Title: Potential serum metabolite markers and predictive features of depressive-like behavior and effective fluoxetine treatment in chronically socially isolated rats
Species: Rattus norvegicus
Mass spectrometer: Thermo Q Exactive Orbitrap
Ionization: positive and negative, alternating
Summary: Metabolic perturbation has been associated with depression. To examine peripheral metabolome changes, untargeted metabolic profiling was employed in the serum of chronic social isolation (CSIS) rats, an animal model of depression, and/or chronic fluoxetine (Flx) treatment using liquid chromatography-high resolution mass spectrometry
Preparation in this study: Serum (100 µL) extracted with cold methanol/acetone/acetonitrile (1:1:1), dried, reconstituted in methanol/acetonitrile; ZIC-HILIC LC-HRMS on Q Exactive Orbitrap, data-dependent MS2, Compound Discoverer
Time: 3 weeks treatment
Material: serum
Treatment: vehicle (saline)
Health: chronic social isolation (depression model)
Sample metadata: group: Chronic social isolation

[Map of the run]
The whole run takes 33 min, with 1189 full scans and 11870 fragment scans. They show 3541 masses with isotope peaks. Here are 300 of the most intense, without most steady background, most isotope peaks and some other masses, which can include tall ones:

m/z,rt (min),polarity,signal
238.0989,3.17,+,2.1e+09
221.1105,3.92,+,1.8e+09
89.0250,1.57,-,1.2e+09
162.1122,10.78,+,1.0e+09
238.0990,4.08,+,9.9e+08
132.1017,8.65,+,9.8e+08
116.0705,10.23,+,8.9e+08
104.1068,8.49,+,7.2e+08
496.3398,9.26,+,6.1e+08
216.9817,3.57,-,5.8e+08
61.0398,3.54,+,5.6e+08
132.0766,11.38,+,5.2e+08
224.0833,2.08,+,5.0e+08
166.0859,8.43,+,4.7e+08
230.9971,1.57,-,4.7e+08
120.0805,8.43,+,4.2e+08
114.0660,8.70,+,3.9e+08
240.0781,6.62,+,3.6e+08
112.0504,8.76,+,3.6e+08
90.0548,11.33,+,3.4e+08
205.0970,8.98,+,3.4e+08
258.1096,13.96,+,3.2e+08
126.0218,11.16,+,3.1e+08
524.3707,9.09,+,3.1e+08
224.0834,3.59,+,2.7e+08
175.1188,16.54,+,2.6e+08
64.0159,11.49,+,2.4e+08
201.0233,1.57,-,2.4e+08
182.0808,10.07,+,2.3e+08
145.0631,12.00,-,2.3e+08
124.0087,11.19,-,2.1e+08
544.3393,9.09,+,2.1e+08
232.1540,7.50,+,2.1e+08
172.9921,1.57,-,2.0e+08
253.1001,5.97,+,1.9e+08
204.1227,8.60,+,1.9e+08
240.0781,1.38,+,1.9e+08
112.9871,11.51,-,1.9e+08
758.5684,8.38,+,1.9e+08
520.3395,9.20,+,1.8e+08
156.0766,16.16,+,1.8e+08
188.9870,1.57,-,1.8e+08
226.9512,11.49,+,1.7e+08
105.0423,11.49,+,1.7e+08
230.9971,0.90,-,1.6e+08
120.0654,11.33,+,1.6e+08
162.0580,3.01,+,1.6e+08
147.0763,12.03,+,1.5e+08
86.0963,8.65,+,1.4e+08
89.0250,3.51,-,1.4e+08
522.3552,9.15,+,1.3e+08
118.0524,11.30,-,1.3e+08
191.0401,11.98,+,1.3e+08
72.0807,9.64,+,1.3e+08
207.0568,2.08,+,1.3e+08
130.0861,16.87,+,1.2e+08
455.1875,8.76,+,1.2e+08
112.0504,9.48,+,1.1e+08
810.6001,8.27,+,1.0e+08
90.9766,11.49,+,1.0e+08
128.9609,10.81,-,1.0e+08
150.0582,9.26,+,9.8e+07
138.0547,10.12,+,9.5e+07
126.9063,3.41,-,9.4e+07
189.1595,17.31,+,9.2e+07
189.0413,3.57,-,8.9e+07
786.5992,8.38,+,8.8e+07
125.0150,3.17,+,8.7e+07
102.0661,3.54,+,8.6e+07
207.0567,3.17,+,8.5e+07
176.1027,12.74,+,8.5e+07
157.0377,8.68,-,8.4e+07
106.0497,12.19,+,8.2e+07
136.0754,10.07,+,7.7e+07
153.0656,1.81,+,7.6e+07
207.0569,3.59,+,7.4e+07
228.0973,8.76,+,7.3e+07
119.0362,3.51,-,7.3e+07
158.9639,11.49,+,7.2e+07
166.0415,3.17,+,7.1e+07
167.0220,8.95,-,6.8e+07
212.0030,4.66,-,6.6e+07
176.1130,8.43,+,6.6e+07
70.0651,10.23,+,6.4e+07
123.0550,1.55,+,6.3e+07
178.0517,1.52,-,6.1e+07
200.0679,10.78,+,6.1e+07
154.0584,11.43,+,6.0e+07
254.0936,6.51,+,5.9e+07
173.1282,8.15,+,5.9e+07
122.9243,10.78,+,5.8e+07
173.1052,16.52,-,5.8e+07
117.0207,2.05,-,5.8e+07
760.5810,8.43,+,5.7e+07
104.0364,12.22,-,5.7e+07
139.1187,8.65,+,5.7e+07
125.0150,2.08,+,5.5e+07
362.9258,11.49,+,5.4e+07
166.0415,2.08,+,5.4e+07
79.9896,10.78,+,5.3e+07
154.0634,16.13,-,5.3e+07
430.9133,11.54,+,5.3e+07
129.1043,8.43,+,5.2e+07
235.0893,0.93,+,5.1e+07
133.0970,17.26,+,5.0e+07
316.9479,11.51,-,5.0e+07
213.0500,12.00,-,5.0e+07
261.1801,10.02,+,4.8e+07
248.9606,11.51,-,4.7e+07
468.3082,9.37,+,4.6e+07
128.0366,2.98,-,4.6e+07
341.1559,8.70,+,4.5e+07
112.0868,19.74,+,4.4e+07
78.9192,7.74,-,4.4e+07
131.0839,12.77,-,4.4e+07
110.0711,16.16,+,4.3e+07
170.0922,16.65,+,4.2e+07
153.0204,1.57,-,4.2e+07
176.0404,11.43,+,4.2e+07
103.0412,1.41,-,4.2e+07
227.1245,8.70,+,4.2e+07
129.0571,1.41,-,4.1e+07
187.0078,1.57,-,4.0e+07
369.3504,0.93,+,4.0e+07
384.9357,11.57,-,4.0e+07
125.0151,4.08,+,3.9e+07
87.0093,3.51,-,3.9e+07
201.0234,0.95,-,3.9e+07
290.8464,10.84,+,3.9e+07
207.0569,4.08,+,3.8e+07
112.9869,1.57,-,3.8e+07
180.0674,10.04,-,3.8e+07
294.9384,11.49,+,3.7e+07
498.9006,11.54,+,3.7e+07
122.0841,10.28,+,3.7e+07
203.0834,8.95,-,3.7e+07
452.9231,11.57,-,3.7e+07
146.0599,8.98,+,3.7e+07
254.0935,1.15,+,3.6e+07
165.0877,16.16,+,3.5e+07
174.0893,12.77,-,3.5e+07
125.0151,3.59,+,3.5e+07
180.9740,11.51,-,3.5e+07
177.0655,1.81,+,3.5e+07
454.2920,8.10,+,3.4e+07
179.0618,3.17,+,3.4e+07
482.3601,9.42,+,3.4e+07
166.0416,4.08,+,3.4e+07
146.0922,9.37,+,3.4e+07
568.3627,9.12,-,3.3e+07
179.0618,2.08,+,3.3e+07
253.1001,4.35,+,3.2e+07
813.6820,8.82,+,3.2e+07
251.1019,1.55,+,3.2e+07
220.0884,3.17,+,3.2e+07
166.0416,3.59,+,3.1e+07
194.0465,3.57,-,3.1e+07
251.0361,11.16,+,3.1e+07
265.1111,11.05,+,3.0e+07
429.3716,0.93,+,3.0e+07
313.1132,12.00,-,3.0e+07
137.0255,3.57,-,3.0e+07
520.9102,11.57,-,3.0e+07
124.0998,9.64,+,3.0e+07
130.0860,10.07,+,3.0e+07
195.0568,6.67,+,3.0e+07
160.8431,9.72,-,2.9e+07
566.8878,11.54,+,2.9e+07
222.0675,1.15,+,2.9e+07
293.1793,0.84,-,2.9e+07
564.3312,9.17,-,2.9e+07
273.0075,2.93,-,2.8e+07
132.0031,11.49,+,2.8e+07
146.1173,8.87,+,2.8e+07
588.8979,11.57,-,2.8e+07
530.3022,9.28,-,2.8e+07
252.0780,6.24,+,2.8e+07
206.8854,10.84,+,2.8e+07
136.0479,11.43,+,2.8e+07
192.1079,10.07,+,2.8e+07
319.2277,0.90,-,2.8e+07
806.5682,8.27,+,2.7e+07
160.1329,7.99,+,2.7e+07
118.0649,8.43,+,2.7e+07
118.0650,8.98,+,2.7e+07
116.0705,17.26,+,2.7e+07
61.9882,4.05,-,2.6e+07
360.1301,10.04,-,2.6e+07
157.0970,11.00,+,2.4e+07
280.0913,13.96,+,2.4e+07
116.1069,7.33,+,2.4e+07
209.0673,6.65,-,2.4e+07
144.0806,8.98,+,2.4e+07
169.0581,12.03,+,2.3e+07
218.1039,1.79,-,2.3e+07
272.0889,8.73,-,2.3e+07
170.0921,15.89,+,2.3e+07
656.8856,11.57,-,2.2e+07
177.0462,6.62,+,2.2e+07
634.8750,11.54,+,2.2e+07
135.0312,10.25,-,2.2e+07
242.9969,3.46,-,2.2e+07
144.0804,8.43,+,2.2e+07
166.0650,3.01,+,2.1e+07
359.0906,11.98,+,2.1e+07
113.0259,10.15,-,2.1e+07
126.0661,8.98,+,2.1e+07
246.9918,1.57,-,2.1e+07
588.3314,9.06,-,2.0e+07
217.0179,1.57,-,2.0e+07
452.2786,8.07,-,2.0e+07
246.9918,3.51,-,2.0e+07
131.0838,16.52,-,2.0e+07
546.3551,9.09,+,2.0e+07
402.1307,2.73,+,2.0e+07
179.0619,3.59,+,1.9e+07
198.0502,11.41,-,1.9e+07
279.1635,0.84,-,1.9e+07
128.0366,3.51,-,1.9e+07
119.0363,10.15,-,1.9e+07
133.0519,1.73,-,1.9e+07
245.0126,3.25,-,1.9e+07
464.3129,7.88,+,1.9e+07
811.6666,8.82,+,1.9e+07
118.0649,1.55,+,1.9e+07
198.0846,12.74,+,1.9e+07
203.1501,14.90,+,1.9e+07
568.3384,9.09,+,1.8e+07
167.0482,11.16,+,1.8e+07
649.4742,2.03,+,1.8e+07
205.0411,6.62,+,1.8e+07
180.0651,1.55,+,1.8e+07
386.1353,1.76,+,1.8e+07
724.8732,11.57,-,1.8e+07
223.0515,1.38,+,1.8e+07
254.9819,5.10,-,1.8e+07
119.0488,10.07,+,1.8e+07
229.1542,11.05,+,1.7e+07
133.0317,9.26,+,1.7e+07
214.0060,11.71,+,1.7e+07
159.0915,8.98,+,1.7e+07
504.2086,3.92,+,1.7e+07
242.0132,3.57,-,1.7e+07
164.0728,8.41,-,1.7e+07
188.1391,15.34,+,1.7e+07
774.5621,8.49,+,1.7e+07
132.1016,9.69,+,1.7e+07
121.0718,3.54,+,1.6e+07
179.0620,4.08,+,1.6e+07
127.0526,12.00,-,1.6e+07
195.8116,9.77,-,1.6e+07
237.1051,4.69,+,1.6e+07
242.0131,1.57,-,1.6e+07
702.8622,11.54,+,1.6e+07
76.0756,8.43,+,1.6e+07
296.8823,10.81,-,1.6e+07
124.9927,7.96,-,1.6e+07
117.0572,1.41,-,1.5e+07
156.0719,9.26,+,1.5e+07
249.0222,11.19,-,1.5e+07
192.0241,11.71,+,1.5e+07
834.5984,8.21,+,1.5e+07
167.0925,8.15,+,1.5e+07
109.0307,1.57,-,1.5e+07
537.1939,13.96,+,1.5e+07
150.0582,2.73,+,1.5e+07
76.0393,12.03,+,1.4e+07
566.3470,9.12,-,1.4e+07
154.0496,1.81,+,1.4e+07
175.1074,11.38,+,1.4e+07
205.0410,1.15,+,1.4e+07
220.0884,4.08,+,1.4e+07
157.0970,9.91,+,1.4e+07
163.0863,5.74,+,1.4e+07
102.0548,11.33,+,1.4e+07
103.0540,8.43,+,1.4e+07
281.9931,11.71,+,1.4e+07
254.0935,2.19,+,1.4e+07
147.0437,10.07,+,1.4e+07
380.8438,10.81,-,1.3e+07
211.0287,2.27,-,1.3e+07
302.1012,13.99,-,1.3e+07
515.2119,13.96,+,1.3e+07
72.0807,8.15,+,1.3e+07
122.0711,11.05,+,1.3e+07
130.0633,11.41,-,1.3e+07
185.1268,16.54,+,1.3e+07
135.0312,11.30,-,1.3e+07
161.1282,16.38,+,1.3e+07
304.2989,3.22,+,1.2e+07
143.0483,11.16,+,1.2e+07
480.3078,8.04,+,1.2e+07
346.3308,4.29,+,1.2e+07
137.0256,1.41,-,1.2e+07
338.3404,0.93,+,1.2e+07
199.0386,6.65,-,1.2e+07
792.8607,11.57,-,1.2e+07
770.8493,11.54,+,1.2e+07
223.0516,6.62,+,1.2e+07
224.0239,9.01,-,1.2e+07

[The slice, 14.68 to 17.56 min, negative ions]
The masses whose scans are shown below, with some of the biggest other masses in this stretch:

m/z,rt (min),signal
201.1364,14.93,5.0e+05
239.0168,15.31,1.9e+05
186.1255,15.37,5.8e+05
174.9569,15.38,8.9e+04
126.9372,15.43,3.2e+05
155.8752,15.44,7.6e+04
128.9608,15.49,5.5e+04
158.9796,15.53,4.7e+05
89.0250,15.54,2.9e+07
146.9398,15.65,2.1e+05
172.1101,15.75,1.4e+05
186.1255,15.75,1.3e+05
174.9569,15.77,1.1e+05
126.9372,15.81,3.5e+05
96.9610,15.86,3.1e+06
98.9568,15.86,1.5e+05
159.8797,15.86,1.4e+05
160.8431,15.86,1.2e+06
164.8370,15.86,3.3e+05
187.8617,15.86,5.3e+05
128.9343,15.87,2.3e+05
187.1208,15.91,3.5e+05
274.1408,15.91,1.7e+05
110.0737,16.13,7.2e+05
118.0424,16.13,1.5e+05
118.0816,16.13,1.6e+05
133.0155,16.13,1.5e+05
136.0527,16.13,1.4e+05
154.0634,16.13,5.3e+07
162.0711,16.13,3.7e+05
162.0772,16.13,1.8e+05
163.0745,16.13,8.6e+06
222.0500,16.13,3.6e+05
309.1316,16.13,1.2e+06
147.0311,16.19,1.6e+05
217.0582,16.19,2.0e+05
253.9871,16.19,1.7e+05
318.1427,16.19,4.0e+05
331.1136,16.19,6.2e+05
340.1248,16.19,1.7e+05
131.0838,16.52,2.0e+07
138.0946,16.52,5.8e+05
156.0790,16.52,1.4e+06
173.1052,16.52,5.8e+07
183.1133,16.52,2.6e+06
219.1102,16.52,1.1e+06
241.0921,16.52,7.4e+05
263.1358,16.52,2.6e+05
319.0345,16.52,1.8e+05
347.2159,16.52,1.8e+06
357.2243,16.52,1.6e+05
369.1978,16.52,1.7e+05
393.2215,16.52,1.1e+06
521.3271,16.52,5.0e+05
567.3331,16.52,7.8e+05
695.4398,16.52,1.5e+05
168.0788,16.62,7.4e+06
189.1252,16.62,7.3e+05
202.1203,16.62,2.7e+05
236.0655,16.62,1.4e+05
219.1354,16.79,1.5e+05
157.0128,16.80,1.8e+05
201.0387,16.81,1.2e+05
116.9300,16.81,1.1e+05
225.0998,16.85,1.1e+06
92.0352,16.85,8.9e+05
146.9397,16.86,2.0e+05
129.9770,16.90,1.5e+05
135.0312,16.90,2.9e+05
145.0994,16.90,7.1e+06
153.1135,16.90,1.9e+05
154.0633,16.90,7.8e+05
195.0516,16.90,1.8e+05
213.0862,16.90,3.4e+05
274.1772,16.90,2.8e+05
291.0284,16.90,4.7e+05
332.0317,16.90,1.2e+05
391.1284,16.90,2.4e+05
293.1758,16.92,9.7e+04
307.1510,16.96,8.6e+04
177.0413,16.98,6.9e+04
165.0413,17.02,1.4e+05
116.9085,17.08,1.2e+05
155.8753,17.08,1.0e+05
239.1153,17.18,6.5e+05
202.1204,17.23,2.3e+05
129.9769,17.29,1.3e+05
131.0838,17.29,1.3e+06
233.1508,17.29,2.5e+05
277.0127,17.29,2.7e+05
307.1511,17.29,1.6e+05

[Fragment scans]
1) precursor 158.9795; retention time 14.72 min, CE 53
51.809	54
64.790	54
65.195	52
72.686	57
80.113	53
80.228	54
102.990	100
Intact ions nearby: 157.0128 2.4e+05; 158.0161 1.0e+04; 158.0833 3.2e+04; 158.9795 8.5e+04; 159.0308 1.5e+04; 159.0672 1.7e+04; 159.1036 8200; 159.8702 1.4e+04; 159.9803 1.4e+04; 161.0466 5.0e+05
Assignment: Reads as inorganic or metal-containing ion. A better scan would help confirm this. Confidence 0.78.

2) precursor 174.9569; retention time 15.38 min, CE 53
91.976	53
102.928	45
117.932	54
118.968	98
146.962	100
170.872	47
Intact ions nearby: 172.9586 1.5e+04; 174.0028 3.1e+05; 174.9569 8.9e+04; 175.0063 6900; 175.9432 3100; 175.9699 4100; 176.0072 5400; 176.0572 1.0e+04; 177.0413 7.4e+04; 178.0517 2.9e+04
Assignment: Reads as inorganic or metal-containing ion. A better scan would help confirm this. Confidence 0.78.

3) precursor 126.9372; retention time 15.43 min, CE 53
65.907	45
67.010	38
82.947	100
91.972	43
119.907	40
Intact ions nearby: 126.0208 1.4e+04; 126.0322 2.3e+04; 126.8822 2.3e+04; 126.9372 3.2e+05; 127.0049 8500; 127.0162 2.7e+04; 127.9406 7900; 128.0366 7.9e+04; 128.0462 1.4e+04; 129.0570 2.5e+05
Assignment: Reads as inorganic or metal-containing ion. Confidence 0.65.

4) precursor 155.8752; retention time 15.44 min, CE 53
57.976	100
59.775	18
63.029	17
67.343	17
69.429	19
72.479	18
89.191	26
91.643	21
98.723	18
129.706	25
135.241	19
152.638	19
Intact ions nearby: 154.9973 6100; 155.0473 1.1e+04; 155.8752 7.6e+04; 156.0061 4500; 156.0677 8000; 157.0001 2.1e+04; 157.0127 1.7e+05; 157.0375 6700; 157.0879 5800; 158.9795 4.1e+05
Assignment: Reads as inorganic or metal-containing ion. A better scan would help confirm this. Confidence 0.78.

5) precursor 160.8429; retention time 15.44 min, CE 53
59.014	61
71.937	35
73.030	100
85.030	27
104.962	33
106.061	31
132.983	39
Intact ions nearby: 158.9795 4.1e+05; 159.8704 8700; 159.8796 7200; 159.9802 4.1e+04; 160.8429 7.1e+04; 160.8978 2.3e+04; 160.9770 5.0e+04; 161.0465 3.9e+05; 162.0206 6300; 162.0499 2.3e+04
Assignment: Reads as inorganic or metal-containing ion. A better scan would help confirm this. Confidence 0.78. The spectrum may be mixed.

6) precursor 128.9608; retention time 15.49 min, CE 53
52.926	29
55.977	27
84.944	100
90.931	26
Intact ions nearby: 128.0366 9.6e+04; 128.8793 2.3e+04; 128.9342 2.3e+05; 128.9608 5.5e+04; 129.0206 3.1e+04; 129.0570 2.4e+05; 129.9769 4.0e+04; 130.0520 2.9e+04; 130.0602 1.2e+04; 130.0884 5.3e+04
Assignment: Reads as inorganic or metal-containing ion. Confidence 0.65. The spectrum may be mixed.

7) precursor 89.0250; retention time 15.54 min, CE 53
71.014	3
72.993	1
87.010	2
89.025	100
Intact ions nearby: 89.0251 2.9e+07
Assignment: Likely formula C3H6O3 ([M-H]-, ion C3H5O3-). Confidence 0.84.
Assigned peaks:
  89.025: precursor
  72.993: C2HO3- (CH4 lost)
  71.014: C3H3O2- (H2O lost)
Candidates for C3H6O3 [M-H]-, with the chance of each:
  Lactic acid, CC(O)C(=O)O 0.17
  1,1-dihydroxypropan-2-one, CC(=O)C(O)O 0.08
  Dihydroxyacetone, O=C(CO)CO 0.06
  prop-2-ene-1,1,2-triol, C=C(O)C(O)O 0.05
  3,3-dihydroxypropanal, O=CCC(O)O 0.04
  something else 0.60

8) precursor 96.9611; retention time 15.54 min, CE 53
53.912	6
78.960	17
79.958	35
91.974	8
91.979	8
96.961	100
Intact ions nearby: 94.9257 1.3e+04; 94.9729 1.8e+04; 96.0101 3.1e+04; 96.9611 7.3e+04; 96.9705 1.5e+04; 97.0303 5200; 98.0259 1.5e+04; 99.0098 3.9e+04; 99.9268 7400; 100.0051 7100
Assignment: Reads as inorganic or metal-containing ion. A better scan would help confirm this. Confidence 0.78.

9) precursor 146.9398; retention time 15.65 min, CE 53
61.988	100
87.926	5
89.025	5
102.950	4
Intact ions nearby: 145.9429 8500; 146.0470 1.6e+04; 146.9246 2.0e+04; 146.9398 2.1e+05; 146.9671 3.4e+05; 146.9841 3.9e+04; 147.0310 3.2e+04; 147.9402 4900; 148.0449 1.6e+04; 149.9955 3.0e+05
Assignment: Reads as inorganic or metal-containing ion. A better scan would help confirm this. Confidence 0.77. The spectrum may be mixed.

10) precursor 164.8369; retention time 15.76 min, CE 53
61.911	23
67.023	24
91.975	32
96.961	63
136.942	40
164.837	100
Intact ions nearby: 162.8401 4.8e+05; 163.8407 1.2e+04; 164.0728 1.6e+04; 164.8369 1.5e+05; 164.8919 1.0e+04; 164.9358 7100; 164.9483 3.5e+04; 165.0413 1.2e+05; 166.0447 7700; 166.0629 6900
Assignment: Reads as inorganic or metal-containing ion. Confidence 0.65. The spectrum may be mixed.

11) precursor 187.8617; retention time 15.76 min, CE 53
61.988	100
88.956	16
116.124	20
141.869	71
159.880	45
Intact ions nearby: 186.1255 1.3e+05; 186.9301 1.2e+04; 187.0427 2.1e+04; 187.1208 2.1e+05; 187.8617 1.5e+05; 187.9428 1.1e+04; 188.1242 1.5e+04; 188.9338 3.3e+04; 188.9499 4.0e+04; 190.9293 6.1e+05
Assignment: Reads as inorganic or metal-containing ion. A better scan would help confirm this. Confidence 0.78.

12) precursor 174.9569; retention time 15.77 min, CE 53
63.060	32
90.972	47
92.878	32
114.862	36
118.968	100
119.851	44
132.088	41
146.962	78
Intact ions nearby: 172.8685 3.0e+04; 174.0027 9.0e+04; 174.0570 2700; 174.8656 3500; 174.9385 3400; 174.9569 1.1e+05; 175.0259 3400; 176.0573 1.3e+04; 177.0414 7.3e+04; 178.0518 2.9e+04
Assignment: Reads as inorganic or metal-containing ion. A better scan would help confirm this. Confidence 0.78.

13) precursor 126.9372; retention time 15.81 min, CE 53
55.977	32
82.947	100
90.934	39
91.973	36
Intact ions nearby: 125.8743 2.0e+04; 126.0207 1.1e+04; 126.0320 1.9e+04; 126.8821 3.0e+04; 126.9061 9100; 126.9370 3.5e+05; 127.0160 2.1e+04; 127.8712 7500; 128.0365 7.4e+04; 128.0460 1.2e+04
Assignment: Reads as inorganic or metal-containing ion. Confidence 0.65.

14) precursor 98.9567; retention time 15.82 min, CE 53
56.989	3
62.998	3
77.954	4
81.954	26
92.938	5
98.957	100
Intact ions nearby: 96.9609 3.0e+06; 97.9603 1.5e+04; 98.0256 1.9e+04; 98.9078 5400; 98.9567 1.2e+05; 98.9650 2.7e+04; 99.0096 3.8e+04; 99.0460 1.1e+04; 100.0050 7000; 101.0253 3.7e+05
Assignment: Reads as inorganic or metal-containing ion. Confidence 0.65.

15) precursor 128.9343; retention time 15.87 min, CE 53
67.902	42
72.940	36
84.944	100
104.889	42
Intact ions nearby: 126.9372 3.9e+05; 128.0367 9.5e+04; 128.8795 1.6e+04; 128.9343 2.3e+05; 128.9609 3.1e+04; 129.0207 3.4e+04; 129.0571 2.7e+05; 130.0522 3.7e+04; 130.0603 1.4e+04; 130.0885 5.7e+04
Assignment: Reads as inorganic or metal-containing ion. Confidence 0.65. The spectrum may be mixed.

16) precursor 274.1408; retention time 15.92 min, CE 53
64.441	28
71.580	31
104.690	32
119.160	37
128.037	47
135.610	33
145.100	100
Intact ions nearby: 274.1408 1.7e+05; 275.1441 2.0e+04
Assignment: Ion formula probably C11H20N3O5-. Some main peaks are unassigned, so the spectrum may be mixed.

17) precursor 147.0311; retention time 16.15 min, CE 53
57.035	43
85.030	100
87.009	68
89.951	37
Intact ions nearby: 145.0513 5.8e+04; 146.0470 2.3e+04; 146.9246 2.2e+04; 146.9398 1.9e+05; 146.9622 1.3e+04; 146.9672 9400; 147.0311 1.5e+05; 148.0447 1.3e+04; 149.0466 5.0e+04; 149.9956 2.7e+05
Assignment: Composition C5H7O5-; not identified further. Confidence 0.92.
Assigned peaks:
  87.009: C3H3O3- (C2H4O2 lost)
  85.030: C4H5O2- (CH2O3 lost)
  57.035: C3H5O- (C2H2O4 lost)

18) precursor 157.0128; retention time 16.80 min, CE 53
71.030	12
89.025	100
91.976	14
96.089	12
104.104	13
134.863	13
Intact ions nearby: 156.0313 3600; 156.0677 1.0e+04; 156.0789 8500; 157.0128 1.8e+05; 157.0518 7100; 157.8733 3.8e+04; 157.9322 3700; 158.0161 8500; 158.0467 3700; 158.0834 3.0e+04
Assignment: Ion formula probably C5H2N4NaO-. Another ion of the same compound would help confirm this. Some main peaks are unassigned, so the spectrum may be mixed.

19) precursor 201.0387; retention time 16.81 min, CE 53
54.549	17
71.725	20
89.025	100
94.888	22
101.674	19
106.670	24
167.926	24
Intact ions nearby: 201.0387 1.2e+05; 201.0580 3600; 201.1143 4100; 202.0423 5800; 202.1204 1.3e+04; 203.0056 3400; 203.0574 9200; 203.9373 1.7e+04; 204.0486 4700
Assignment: Ion formula probably C7H6N4NaO2-. Another ion of the same compound would help confirm this. Some main peaks are unassigned, so the spectrum may be mixed.

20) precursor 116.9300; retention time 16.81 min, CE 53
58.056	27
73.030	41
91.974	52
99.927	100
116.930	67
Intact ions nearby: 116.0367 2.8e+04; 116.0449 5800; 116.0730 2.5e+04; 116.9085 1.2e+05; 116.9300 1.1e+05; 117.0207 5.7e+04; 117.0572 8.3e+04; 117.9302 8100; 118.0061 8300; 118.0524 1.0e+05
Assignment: Reads as inorganic or metal-containing ion. A better scan would help confirm this. Confidence 0.78. The spectrum may be mixed.

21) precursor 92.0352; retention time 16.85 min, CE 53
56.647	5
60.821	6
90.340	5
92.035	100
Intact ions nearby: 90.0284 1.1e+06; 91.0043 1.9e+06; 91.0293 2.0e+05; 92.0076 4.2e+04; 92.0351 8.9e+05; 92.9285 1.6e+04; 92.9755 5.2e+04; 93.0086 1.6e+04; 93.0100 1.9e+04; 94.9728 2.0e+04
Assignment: Ion formula probably C2H6NO3-. A better scan would help confirm this.

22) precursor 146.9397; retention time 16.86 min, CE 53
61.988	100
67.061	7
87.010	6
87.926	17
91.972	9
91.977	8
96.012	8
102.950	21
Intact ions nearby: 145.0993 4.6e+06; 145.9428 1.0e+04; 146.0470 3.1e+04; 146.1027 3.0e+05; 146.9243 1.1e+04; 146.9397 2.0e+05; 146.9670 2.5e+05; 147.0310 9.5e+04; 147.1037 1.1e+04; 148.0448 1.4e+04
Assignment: Reads as inorganic or metal-containing ion. Confidence 0.80. The spectrum may be mixed.

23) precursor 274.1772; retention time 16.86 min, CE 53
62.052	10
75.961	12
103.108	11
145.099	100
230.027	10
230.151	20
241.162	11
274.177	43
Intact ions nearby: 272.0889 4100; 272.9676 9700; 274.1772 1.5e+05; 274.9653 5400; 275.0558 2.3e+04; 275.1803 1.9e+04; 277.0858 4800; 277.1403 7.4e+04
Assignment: Ion formula probably C12H24N3O4-. Confidence 0.80. Likely class: Carboxylic acids and derivatives. A better scan would help confirm this.
Assigned peaks:
  274.177: precursor
  145.099: C6H13N2O2-

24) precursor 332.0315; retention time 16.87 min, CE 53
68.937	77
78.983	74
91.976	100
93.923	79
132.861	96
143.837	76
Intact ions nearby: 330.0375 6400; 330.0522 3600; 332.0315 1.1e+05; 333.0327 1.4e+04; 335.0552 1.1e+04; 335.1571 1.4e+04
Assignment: Reads as inorganic or metal-containing ion. Confidence 0.65.

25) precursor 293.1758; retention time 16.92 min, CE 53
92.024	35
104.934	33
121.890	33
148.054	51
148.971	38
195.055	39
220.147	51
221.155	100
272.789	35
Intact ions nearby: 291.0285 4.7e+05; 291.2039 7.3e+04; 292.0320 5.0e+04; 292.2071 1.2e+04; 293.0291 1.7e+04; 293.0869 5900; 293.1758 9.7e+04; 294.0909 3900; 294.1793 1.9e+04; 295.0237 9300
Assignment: Likely CC(C)(C)C1=CC(O)(CCC(=O)O)C=C(C(C)(C)C)C1=O (C17H26O4, [M-H]-). Some main peaks are unassigned, so the spectrum may be mixed.

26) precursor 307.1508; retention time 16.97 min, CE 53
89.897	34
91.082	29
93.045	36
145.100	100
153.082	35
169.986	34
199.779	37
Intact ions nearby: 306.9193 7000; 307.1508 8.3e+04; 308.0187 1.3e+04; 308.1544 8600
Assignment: Ion formula probably C12H23N2O7-. A better scan would help confirm this. Some main peaks are unassigned, so the spectrum may be mixed.

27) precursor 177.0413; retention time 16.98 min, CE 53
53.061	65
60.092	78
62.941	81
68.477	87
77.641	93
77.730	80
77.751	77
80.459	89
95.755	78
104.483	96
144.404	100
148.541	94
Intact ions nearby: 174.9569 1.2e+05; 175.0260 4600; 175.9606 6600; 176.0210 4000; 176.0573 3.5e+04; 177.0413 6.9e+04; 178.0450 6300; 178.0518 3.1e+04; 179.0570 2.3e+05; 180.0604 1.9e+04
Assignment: Ion formula probably C7H5N4O2-. Some main peaks are unassigned, so the spectrum may be mixed.

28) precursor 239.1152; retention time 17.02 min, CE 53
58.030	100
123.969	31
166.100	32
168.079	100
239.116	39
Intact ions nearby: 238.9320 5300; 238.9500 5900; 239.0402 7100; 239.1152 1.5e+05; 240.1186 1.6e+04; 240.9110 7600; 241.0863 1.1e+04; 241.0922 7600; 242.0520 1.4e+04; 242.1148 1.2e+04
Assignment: Likely Anserine, Cn1cncc1CC(NC(=O)CCN)C(=O)O (C10H16N4O3, [M-H]-). Confidence 0.73.
Assigned peaks:
  239.116: precursor
  168.079: C7H10N3O2- from *NC(Cc1cncn1C)C(=O)O
  166.100: C8H12N3O- (C2H3NO2 lost)
  58.030: C2H4NO-
Candidates for C10H16N4O3 [M-H]-, with the chance of each:
  Anserine, Cn1cncc1CC(NC(=O)CCN)C(=O)O 0.73
  Balenine, Cn1cnc(CC(NC(=O)CCN)C(=O)O)c1 0.12
  something else 0.15

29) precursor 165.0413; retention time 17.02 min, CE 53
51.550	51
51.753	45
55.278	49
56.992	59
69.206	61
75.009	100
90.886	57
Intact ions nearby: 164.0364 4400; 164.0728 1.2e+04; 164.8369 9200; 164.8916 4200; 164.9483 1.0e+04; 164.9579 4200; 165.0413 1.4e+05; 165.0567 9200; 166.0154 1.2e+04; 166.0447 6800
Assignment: Ion formula probably C6H5N4O2-. Some main peaks are unassigned, so the spectrum may be mixed.

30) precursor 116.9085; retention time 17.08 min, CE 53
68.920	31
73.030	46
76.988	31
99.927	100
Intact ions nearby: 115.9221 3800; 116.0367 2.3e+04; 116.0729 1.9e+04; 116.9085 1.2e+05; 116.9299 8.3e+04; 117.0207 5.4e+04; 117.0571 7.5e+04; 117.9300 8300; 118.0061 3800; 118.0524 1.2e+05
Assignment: Reads as inorganic or metal-containing ion. Confidence 0.65. The spectrum may be mixed.

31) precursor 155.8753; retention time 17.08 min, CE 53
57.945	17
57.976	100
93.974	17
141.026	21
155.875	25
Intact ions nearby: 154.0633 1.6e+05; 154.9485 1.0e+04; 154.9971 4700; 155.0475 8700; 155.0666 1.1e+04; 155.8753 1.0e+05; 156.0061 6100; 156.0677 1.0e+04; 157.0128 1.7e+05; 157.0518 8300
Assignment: Reads as inorganic or metal-containing ion. Confidence 0.65.

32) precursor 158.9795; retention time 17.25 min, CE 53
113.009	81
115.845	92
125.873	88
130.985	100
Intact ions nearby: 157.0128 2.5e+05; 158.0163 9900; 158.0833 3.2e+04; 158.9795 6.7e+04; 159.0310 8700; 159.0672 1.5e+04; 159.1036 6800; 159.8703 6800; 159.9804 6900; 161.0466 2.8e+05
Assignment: Reads as inorganic or metal-containing ion. Confidence 0.65.

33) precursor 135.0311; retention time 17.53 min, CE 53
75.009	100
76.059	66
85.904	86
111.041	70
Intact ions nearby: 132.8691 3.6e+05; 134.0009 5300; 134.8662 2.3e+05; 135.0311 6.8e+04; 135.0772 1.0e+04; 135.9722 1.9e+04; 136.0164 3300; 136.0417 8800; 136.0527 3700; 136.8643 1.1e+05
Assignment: Composition C5H3N4O-; not identified further. The spectrum may be mixed.

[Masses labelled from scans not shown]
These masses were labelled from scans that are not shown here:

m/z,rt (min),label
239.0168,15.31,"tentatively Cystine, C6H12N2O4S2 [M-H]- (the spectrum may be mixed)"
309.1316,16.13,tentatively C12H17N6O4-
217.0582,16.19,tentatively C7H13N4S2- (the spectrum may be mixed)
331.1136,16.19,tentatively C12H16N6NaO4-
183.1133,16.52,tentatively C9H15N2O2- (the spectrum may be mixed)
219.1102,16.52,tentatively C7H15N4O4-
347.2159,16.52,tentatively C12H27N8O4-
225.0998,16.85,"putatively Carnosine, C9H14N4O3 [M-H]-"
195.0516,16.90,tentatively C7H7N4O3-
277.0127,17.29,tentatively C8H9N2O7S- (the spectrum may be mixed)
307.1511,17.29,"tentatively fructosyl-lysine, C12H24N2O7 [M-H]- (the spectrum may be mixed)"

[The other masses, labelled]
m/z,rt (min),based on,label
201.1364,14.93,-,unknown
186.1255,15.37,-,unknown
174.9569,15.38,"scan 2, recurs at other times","probably an inorganic or metal-containing ion (perhaps background, or a peak's tail)"
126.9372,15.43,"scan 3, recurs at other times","probably an inorganic or metal-containing ion (perhaps background, or a peak's tail)"
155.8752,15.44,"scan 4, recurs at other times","probably an inorganic or metal-containing ion (perhaps background, or a peak's tail)"
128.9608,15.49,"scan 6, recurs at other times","probably an inorganic or metal-containing ion (perhaps background, or a peak's tail)"
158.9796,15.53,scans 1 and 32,probably an inorganic or metal-containing ion
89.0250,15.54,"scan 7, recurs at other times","probably C3H6O3 [M-H]- (perhaps background, or a peak's tail)"
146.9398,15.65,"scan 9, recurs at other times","probably an inorganic or metal-containing ion (perhaps background, or a peak's tail)"
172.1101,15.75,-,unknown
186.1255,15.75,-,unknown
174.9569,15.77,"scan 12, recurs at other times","probably an inorganic or metal-containing ion (perhaps background, or a peak's tail)"
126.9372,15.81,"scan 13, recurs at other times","probably an inorganic or metal-containing ion (perhaps background, or a peak's tail)"
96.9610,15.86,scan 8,probably an inorganic or metal-containing ion
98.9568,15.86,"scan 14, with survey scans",probably an isotope peak of 96.9610
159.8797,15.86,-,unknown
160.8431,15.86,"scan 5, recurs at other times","probably an inorganic or metal-containing ion (perhaps background, or a peak's tail)"
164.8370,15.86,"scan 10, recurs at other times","probably an inorganic or metal-containing ion (perhaps background, or a peak's tail)"
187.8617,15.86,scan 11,probably an inorganic or metal-containing ion
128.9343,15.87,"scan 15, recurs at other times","probably an inorganic or metal-containing ion (perhaps background, or a peak's tail)"
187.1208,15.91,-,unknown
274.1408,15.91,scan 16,tentatively C11H20N3O5- (the spectrum may be mixed)
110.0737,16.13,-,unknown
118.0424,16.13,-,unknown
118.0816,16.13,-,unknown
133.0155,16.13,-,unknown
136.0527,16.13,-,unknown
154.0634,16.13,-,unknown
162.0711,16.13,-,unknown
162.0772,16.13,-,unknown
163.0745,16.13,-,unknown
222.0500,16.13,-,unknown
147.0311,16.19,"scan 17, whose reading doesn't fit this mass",unknown
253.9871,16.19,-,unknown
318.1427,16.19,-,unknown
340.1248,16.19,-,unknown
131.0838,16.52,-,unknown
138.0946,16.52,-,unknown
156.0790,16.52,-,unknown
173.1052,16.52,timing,probably [M-H]- of the molecule that gives 219.1102 (tentatively C6H14N4O2)
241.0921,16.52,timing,probably [M-H+HCOONa]- of the molecule that gives 219.1102 (tentatively C6H14N4O2)
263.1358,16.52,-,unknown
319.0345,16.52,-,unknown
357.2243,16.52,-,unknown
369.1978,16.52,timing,probably [M+Na-2H]- of the molecule that gives 347.2159 (tentatively C12H28N8O4)
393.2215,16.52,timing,probably [M+HCOO]- of the molecule that gives 347.2159 (tentatively C12H28N8O4)
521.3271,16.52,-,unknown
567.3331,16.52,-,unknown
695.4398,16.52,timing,probably [2M-H]- of the molecule that gives 347.2159 (tentatively C12H28N8O4)
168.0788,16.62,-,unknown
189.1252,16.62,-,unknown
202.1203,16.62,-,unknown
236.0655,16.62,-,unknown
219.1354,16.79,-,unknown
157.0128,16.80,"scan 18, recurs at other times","tentatively C5H2N4NaO- (the spectrum may be mixed) (perhaps background, or a peak's tail)"
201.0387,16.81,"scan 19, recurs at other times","tentatively C7H6N4NaO2- (the spectrum may be mixed) (perhaps background, or a peak's tail)"
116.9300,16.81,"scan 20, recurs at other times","probably an inorganic or metal-containing ion (perhaps background, or a peak's tail)"
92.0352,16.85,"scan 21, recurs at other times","tentatively C2H6NO3- (perhaps background, or a peak's tail)"
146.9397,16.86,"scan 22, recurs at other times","probably an inorganic or metal-containing ion (perhaps background, or a peak's tail)"
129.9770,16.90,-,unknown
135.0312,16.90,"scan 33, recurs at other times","probably C5H3N4O- (the spectrum may be mixed) (perhaps background, or a peak's tail)"
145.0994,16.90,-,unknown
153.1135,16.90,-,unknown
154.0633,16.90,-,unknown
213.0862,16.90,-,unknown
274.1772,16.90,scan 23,tentatively C12H24N3O4-
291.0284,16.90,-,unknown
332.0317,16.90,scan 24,probably an inorganic or metal-containing ion
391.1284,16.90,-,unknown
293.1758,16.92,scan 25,"likely CC(C)(C)C1=CC(O)(CCC(=O)O)C=C(C(C)(C)C)C1=O, C17H26O4 [M-H]- (the spectrum may be mixed), usually a lab contaminant"
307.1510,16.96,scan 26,tentatively C12H23N2O7- (the spectrum may be mixed)
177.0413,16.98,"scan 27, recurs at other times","tentatively C7H5N4O2- (the spectrum may be mixed) (perhaps background, or a peak's tail)"
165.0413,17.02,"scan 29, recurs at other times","tentatively C6H5N4O2- (the spectrum may be mixed) (perhaps background, or a peak's tail)"
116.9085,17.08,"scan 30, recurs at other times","probably an inorganic or metal-containing ion (perhaps background, or a peak's tail)"
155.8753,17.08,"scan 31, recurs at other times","probably an inorganic or metal-containing ion (perhaps background, or a peak's tail)"
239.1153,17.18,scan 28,"likely Anserine, C10H16N4O3 [M-H]-"
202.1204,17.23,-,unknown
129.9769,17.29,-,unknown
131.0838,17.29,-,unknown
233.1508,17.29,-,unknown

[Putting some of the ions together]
- At 16.52 min, 4 masses probably come from one molecule, C12H28N8O4: 347.2159 [M-H]-, 393.2215 [M+HCOO]-, 369.1978 [M+Na-2H]- and 695.4398 [2M-H]-.
- At 16.52 min, 3 masses probably come from one molecule, C6H14N4O2: 219.1102 [M+HCOO]-, 173.1052 [M-H]- and 241.0921 [M-H+HCOONa]-.